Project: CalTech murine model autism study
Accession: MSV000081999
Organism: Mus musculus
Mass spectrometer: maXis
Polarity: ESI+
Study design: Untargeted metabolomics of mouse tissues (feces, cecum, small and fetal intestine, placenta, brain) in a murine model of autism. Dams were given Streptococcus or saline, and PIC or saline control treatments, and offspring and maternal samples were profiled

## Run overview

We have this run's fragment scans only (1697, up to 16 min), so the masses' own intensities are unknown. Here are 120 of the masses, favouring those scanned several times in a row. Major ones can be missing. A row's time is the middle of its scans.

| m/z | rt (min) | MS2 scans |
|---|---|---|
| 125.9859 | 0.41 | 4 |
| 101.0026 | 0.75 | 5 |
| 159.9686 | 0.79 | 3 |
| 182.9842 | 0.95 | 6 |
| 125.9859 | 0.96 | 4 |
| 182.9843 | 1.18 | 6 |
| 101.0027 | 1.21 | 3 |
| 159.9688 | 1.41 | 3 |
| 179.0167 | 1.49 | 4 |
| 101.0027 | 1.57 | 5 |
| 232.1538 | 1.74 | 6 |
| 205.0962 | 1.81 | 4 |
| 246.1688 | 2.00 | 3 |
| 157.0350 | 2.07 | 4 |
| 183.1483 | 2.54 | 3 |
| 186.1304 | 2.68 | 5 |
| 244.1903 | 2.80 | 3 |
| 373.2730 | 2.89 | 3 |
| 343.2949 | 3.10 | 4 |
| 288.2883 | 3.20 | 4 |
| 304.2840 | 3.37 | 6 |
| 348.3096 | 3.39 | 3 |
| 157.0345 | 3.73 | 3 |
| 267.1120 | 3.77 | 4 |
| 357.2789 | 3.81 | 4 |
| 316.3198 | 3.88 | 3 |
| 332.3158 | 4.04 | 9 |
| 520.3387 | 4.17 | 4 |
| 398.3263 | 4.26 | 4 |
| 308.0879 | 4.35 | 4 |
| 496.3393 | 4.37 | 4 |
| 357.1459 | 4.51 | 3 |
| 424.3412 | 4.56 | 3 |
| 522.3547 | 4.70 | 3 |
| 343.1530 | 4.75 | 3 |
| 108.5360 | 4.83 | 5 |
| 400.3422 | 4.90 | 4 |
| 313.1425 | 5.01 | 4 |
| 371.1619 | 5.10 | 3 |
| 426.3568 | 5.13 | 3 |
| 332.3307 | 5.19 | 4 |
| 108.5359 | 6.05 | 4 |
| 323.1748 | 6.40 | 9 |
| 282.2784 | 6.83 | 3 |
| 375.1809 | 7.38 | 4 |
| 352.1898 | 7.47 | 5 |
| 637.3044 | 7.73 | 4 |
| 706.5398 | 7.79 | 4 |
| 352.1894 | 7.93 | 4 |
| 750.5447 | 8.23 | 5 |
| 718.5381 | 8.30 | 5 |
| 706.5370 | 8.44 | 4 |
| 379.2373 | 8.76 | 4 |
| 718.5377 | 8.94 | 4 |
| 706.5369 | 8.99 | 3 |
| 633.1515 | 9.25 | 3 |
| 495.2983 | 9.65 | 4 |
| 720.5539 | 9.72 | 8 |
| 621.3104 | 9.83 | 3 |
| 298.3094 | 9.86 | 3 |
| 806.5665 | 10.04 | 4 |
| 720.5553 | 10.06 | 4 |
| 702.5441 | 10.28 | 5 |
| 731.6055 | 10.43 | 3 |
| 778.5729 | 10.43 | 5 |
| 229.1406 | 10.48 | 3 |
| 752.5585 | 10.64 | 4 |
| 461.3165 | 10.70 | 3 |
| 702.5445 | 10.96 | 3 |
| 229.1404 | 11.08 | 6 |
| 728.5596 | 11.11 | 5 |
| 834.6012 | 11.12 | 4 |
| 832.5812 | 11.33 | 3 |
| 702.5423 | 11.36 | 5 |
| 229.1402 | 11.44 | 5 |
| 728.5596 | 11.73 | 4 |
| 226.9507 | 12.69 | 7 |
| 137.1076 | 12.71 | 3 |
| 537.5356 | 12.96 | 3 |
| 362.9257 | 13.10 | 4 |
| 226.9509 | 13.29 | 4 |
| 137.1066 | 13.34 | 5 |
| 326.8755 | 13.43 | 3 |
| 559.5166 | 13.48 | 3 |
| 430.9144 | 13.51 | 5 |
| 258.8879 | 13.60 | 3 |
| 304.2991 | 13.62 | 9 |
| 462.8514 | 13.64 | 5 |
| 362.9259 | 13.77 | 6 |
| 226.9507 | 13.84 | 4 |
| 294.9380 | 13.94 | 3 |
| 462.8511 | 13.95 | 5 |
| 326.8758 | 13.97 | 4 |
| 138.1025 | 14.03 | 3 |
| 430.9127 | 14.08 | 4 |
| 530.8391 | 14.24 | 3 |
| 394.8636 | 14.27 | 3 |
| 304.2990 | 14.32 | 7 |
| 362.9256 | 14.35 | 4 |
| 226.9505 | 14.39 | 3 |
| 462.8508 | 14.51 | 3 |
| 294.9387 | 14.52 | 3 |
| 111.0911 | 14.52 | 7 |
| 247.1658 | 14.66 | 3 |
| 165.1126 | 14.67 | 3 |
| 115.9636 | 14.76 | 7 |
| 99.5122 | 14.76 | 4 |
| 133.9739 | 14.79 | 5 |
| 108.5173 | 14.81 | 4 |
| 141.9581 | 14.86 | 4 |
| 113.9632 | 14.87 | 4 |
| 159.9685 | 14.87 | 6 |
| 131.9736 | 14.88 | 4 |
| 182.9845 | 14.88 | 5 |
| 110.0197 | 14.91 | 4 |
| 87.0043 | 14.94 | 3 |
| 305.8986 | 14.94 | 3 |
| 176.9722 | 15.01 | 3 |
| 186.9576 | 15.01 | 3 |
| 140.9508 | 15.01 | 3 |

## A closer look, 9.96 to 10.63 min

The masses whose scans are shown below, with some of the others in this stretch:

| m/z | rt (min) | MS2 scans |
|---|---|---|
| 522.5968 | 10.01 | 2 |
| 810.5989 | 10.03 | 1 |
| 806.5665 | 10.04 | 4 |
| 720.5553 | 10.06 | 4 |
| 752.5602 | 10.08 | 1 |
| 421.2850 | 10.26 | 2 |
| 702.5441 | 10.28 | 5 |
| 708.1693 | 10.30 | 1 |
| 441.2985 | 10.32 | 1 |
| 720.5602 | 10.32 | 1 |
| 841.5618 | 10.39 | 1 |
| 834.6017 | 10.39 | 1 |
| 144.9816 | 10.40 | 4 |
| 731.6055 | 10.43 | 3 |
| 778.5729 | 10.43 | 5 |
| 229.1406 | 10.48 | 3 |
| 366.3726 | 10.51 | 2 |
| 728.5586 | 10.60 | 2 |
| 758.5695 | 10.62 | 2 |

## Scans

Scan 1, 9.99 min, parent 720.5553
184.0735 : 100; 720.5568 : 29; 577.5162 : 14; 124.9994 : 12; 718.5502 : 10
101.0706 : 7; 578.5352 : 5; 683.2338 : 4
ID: PC 31:0, C39H78NO8P, [M+H]+; phosphatidylcholine by its class-specific fragments.
Peak assignments:
- m/z 124.9994 C2H6O4P+
- m/z 184.0735 C5H15NO4P+
- m/z 577.5162 C37H69O4+
- m/z 720.5568 C39H79NO8P+ (precursor)

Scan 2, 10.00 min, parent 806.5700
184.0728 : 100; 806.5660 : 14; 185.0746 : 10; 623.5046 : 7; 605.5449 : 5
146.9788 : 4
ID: Likely formula C46H80NO8P ([M+H]+, ion C46H81NO8P+). Estimated probability 0.91. Likely class: Glycerophospholipids.
Peak assignments:
- m/z 184.0728 C5H15NO4P+

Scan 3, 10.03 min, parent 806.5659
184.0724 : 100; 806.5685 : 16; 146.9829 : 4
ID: Likely formula C46H80NO8P ([M+H]+, ion C46H81NO8P+). Estimated probability 0.91. Likely class: Glycerophospholipids.
Peak assignments:
- m/z 146.9829 C4H4O4P+
- m/z 184.0724 C5H15NO4P+
- m/z 806.5685 C46H81NO8P+ (precursor)

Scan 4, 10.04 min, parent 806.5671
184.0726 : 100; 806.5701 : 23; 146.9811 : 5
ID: Likely formula C46H80NO8P ([M+H]+, ion C46H81NO8P+). Estimated probability 0.92. Likely class: Glycerophospholipids.
Peak assignments:
- m/z 184.0726 C5H15NO4P+
- m/z 806.5701 C46H81NO8P+ (precursor)

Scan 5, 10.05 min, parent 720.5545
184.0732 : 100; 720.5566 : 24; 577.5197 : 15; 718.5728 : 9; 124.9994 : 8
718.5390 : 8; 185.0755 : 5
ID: [M+H]+ of PC 31:0, C39H78NO8P (rule-based lipid annotation).
Peak assignments:
- m/z 124.9994 C2H6O4P+
- m/z 184.0732 C5H15NO4P+
- m/z 577.5197 C37H69O4+
- m/z 720.5566 C39H79NO8P+ (precursor)

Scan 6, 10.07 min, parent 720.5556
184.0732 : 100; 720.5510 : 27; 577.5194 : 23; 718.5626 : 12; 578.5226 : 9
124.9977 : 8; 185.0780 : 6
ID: Fragments are those of a phosphatidylcholine. Mass fits PC 31:0, C39H78NO8P, as [M+H]+. Only the total of carbons and double bonds is known.
Peak assignments:
- m/z 184.0732 C5H15NO4P+
- m/z 577.5194 C37H69O4+
- m/z 720.5510 C39H79NO8P+ (precursor)

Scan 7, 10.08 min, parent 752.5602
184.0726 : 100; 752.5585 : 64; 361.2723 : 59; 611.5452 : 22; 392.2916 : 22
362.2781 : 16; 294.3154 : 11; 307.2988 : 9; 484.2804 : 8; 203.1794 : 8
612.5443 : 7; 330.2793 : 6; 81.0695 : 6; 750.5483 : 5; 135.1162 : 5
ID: The ion is C43H79NO7P+. Estimated probability 0.99. Likely class: Glycerophospholipids.
Peak assignments:
- m/z 81.0695 C6H9+
- m/z 135.1162 C10H15+
- m/z 184.0726 C5H15NO4P+
- m/z 203.1794 C15H23+
- m/z 294.3154 C20H40N+
- m/z 307.2988 C21H39O+
- m/z 330.2793 C22H36NO+
- m/z 361.2723 C23H37O3+
- m/z 484.2804 C25H43NO6P+
- m/z 612.5443 C37H75NO3P+ loss of C6H4O4
- m/z 752.5585 C43H79NO7P+ (precursor)

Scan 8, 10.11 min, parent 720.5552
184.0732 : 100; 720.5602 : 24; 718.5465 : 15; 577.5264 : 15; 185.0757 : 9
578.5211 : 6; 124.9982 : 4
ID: phosphatidylcholine; PC 31:0; C39H78NO8P; [M+H]+. Sum composition; the individual chains are not resolved.
Peak assignments:
- m/z 184.0732 C5H15NO4P+
- m/z 577.5264 C34H74O4P+ loss of C5H5NO4
- m/z 578.5211 C33H73NO4P+ loss of C6H6O4
- m/z 720.5602 C39H79NO8P+ (precursor)

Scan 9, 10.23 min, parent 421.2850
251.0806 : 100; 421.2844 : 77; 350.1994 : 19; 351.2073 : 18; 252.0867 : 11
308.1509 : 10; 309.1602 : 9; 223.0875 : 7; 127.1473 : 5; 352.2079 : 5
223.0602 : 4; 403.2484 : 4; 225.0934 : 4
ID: Likely formula C27H36N2O2 ([M+H]+, ion C27H37N2O2+). Estimated probability 0.94. Likely class: Anthracenes.
Peak assignments:
- m/z 127.1473 C9H19+
- m/z 223.0875 C14H11N2O+ loss of C13H26O
- m/z 251.0806 C15H11N2O2+ loss of C12H26
- m/z 309.1602 C19H21N2O2+ loss of C8H16
- m/z 351.2073 C22H27N2O2+ loss of C5H10
- m/z 421.2844 C27H37N2O2+ (precursor)
Chance of each structure for C27H36N2O2 [M+H]+:
- CCCCCCCCNc1ccc(NCCCCC)c2c1C(=O)c1ccccc1C2=O (in silico) 0.12
- 1-(2-ethylhexylamino)-4-(pentylamino)anthracene-9,10-dione, CCCCCNc1ccc(NCC(CC)CCCC)c2c1C(=O)c1ccccc1C2=O 0.09
- other 0.79

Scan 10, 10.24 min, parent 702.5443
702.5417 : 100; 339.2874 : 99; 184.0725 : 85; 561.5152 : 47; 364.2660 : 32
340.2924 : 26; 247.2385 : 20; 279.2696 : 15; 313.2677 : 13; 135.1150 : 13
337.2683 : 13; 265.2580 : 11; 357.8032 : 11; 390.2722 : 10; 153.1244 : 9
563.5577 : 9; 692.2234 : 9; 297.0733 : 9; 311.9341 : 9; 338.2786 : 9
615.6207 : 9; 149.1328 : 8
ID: The ion is C39H77NO7P+. Estimated probability 0.97. Likely class: Glycerophospholipids.
Peak assignments:
- m/z 149.1328 C11H17+
- m/z 184.0725 C5H15NO4P+
- m/z 279.2696 C19H35O+
- m/z 338.2786 C17H41NO3P+
- m/z 339.2874 C21H39O3+
- m/z 702.5417 C39H77NO7P+ (precursor)

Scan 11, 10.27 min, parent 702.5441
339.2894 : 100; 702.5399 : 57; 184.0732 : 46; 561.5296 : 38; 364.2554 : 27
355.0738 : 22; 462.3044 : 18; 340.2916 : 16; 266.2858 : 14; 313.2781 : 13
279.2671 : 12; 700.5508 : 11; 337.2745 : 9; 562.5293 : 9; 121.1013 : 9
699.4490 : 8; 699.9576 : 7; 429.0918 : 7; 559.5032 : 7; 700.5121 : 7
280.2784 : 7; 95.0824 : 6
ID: The ion is C39H77NO7P+. Estimated probability 0.99. Likely class: Glycerophospholipids.
Peak assignments:
- m/z 121.1013 C9H13+
- m/z 184.0732 C5H15NO4P+
- m/z 266.2858 C18H36N+
- m/z 279.2671 C19H35O+
- m/z 337.2745 C21H37O3+
- m/z 339.2894 C21H39O3+
- m/z 562.5293 C33H73NO3P+ loss of C6H4O4
- m/z 702.5399 C39H77NO7P+ (precursor)

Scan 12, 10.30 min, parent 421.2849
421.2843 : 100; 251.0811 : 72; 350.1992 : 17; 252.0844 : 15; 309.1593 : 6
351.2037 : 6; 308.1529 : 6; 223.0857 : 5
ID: Likely formula C27H36N2O2 ([M+H]+, ion C27H37N2O2+). Estimated probability 0.99. Likely class: Anthracenes.
Peak assignments:
- m/z 223.0857 C14H11N2O+ loss of C13H26O
- m/z 251.0811 C15H11N2O2+ loss of C12H26
- m/z 309.1593 C19H21N2O2+ loss of C8H16
- m/z 421.2843 C27H37N2O2+ (precursor)
Chance of each structure for C27H36N2O2 [M+H]+:
- CCCCCCCCNc1ccc(NCCCCC)c2c1C(=O)c1ccccc1C2=O (in silico) 0.12
- 1-(2-ethylhexylamino)-4-(pentylamino)anthracene-9,10-dione, CCCCCNc1ccc(NCC(CC)CCCC)c2c1C(=O)c1ccccc1C2=O 0.09
- other 0.79

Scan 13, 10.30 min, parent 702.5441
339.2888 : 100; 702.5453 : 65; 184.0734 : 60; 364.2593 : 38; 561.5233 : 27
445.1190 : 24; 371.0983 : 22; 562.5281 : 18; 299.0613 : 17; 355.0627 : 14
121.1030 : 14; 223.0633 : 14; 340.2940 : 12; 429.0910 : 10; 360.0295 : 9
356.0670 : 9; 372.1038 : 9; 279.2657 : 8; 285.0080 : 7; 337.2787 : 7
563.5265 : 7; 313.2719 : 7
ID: The ion is C39H77NO7P+. Estimated probability 0.93. Likely class: Glycerophospholipids.
Peak assignments:
- m/z 184.0734 C5H15NO4P+
- m/z 279.2657 C19H35O+
- m/z 313.2719 C19H37O3+
- m/z 339.2888 C21H39O3+
- m/z 364.2593 C18H39NO4P+
- m/z 561.5233 C37H69O3+ loss of C2H8NO4P
- m/z 562.5281 C33H73NO3P+ loss of C6H4O4
- m/z 702.5453 C39H77NO7P+ (precursor)

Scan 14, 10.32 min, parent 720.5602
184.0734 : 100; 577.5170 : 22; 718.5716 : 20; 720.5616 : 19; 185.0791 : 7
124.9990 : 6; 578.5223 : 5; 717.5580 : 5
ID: [M+H]+ of PC 31:0, C39H78NO8P. Estimated probability 0.93.
Peak assignments:
- m/z 124.9990 C2H6O4P+
- m/z 184.0734 C5H15NO4P+
- m/z 577.5170 C37H69O4+

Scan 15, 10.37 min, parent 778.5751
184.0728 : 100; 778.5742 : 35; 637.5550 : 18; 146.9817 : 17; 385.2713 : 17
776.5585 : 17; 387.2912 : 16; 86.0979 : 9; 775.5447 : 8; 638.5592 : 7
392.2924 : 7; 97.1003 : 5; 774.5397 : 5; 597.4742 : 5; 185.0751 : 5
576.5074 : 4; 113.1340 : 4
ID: The ion is C45H81NO7P+. Estimated probability 0.97. Likely class: Glycerophospholipids.
Peak assignments:
- m/z 97.1003 C7H13+
- m/z 184.0728 C5H15NO4P+
- m/z 576.5074 C33H71NO4P+
- m/z 637.5550 C43H73O3+ loss of C2H8NO4P
- m/z 778.5742 C45H81NO7P+ (precursor)

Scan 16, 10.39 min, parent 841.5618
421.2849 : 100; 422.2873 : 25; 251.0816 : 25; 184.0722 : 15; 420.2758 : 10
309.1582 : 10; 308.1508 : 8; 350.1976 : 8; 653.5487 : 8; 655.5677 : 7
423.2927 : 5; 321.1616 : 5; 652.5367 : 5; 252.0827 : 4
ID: The ion is C54H73N4O4+. Estimated probability 0.97. Likely class: Anthracenes.
Peak assignments:
- m/z 251.0816 C15H11N2O2+
- m/z 309.1582 C19H21N2O2+

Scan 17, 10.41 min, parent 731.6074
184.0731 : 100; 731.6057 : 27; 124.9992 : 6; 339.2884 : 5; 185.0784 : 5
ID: Lipid: SM 36:1;O2 (C41H83N2O6P, [M+H]+).
Peak assignments:
- m/z 184.0731 C5H15NO4P+
- m/z 339.2884 C21H39O3+
- m/z 731.6057 C41H84N2O6P+ (precursor)

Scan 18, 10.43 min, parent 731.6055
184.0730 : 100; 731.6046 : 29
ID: Level 3: SM 36:1;O2 | C41H83N2O6P | [M+H]+. Sum composition; the individual chains are not resolved.
Peak assignments:
- m/z 184.0730 C5H15NO4P+
- m/z 731.6046 C41H84N2O6P+ (precursor)

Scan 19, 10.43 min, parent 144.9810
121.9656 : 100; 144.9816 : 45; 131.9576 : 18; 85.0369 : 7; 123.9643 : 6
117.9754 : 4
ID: Reads as inorganic or metal-containing ion. Estimated probability 0.80.

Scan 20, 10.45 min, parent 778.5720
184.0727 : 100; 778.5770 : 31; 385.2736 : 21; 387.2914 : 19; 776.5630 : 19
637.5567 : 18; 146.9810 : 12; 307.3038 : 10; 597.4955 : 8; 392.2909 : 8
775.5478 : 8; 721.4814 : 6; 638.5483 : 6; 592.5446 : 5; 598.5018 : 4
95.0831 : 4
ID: Best ion formula, uncertain: C45H81NO7P+. Estimated probability 0.69.
Peak assignments:
- m/z 184.0727 C5H15NO4P+
- m/z 637.5567 C43H73O3+ loss of C2H8NO4P
- m/z 778.5770 C45H81NO7P+ (precursor)

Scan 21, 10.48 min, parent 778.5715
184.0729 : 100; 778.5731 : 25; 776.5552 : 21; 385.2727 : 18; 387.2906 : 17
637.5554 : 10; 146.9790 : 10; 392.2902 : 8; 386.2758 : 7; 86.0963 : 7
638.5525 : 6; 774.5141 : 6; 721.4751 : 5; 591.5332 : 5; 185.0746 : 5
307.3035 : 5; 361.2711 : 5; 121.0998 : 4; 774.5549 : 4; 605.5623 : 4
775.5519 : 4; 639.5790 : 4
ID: Best ion formula, uncertain: C45H81NO7P+. Estimated probability 0.69.
Peak assignments:
- m/z 86.0963 C5H12N+
- m/z 121.0998 C9H13+
- m/z 184.0729 C5H15NO4P+
- m/z 361.2711 C23H37O3+
- m/z 387.2906 C25H39O3+
- m/z 392.2902 C20H43NO4P+
- m/z 591.5332 C38H71O4+ loss of C7H10NO3P
- m/z 637.5554 C43H73O3+ loss of C2H8NO4P
- m/z 638.5525 C42H72NO3+ loss of C3H9O4P
- m/z 778.5731 C45H81NO7P+ (precursor)

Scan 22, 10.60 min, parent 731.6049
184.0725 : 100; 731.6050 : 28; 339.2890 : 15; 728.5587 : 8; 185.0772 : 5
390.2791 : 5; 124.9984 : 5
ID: sphingomyelin; SM 36:1;O2; C41H83N2O6P; [M+H]+. Only the total of carbons and double bonds is known.
Peak assignments:
- m/z 184.0725 C5H15NO4P+
- m/z 731.6050 C41H84N2O6P+ (precursor)

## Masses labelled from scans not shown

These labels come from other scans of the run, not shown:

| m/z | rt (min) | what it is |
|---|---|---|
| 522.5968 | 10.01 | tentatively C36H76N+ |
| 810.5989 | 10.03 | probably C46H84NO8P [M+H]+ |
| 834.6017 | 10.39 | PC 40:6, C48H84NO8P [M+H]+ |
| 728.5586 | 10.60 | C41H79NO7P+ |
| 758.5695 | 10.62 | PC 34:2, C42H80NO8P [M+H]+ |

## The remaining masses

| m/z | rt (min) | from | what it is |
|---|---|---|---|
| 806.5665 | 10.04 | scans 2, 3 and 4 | probably C46H80NO8P [M+H]+ |
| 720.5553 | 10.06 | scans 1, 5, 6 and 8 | PC 31:0, C39H78NO8P [M+H]+ |
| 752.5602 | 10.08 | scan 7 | C43H79NO7P+ |
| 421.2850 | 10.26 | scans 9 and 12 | probably C27H36N2O2 [M+H]+ |
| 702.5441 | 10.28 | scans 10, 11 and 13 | C39H77NO7P+ |
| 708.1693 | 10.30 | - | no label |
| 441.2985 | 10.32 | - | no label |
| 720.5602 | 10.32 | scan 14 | PC 31:0, C39H78NO8P [M+H]+ |
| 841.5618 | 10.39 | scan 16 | C54H73N4O4+ |
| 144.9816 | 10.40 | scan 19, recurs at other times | probably an inorganic or metal-containing ion (perhaps background, or a peak's tail) |
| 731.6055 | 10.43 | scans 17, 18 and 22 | SM 36:1;O2, C41H83N2O6P [M+H]+ |
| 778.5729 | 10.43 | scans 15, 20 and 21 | C45H81NO7P+ |
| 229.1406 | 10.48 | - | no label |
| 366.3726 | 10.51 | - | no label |